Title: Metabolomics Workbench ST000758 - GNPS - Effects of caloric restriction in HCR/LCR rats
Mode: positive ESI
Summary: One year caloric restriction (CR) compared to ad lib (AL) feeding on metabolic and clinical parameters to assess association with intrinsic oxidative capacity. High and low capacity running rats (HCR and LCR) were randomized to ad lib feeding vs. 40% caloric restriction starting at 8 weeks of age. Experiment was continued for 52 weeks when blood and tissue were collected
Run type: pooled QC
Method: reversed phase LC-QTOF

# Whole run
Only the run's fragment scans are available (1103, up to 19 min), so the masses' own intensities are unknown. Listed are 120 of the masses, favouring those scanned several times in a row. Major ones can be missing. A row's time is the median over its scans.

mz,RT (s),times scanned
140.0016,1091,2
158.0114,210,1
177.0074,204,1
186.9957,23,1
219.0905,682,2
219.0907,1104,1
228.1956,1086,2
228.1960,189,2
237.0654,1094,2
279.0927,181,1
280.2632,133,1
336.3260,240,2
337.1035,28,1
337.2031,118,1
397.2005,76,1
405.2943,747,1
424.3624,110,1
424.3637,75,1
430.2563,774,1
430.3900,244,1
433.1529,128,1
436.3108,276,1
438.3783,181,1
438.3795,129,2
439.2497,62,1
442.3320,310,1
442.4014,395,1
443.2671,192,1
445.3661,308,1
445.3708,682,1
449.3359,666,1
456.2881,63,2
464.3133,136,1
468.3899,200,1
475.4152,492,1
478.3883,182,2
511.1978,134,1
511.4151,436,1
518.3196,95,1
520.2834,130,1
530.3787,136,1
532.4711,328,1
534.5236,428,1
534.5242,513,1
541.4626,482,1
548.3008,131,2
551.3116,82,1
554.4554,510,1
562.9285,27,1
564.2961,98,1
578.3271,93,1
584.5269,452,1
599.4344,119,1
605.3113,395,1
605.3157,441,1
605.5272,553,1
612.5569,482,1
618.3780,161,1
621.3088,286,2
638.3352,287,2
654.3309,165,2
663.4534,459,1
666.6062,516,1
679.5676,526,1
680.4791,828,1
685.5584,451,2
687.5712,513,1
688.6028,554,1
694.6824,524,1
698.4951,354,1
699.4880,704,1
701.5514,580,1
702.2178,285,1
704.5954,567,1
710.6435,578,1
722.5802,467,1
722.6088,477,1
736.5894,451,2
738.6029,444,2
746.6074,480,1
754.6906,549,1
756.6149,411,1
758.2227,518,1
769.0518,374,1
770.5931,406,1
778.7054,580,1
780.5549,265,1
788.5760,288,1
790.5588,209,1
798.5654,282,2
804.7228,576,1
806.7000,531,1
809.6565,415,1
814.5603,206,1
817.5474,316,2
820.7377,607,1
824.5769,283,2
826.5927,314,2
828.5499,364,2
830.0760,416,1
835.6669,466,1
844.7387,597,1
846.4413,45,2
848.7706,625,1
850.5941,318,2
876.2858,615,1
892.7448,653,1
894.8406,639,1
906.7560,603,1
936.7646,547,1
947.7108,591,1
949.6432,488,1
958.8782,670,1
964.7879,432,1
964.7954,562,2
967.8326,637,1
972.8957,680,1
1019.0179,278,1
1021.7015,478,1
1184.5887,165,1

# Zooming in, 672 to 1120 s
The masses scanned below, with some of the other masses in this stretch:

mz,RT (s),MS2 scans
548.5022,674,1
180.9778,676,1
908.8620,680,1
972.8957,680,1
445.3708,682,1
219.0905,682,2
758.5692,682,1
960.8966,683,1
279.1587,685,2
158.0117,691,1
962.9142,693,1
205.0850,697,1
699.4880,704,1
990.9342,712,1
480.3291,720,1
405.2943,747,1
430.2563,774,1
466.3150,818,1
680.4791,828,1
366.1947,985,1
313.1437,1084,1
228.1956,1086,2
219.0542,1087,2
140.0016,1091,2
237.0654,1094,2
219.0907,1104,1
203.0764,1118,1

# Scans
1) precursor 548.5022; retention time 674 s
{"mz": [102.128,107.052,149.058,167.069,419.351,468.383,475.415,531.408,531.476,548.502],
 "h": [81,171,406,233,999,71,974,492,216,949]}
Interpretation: Losses from the precursor: NH3 to 531.476. Fragments with one fitting formula: 102.128 C6H16N+. No formula scored well. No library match.

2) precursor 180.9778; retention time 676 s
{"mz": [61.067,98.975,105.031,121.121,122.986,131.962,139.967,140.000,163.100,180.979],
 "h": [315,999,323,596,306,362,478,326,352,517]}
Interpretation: No formula scored well. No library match.

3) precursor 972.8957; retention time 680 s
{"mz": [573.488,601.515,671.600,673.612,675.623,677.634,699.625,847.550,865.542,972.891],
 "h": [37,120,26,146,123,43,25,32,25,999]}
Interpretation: The ion is best explained as C62H118NO6+.
Peaks: 573.488: C37H65O4+; 671.600: C44H79O4+; 972.891: precursor

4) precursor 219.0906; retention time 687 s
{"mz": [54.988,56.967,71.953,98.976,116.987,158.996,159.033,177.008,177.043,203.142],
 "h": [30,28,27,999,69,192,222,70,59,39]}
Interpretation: Likely metal adduct ion.

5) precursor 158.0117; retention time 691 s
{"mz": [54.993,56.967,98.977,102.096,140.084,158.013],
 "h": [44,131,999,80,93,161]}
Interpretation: Likely inorganic or metal-containing ion.

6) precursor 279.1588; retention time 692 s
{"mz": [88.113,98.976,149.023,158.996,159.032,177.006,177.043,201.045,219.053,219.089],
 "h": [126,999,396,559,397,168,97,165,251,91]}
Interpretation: Reads as calcium adduct ion (CaC10H27N2O4+).

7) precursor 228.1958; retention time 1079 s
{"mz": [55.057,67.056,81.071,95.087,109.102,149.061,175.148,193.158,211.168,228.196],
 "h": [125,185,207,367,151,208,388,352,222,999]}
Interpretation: Ion formula C13H26NO2+; adduct and structure open. This scan alone may not settle the call.

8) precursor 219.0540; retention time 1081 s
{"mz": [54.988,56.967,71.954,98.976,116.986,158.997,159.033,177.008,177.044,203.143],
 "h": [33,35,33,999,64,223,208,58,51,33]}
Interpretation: Likely metal adduct ion.

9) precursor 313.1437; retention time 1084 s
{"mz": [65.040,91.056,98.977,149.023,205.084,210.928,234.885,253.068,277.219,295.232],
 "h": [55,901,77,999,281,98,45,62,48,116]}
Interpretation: Ion formula C19H21O4+; adduct and structure open. This scan alone may not settle the call.

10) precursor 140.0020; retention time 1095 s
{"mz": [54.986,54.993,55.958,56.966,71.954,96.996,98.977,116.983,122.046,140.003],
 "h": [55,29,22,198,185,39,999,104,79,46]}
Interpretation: Likely inorganic or metal-containing ion.

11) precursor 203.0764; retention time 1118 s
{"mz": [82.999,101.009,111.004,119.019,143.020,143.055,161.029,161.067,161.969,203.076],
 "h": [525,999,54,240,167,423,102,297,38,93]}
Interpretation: Losses from the precursor: C2H2O to 161.067, C3H6 to 161.029, C2H4O2 to 143.055. No formula scored well. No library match.

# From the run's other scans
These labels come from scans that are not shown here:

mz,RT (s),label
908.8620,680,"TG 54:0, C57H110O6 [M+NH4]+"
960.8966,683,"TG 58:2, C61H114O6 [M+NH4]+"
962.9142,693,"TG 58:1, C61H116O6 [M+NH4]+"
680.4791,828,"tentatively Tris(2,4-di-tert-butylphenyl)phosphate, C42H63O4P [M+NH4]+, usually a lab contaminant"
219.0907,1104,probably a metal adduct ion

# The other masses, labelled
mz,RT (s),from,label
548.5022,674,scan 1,unassigned
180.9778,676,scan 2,unassigned
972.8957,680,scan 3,C62H118NO6+
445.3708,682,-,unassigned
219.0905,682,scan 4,probably a metal adduct ion
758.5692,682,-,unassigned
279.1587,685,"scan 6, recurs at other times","probably a calcium adduct ion (perhaps background, or a peak's tail)"
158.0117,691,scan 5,probably an inorganic or metal-containing ion
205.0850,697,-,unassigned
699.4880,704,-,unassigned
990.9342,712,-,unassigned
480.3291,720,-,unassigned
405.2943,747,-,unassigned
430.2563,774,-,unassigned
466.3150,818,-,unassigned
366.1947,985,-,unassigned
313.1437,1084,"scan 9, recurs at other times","probably C19H21O4+ (perhaps background, or a peak's tail)"
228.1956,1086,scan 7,probably C13H26NO2+
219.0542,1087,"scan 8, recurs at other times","probably a metal adduct ion (perhaps background, or a peak's tail)"
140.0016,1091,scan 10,probably an inorganic or metal-containing ion
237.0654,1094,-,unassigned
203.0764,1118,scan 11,unassigned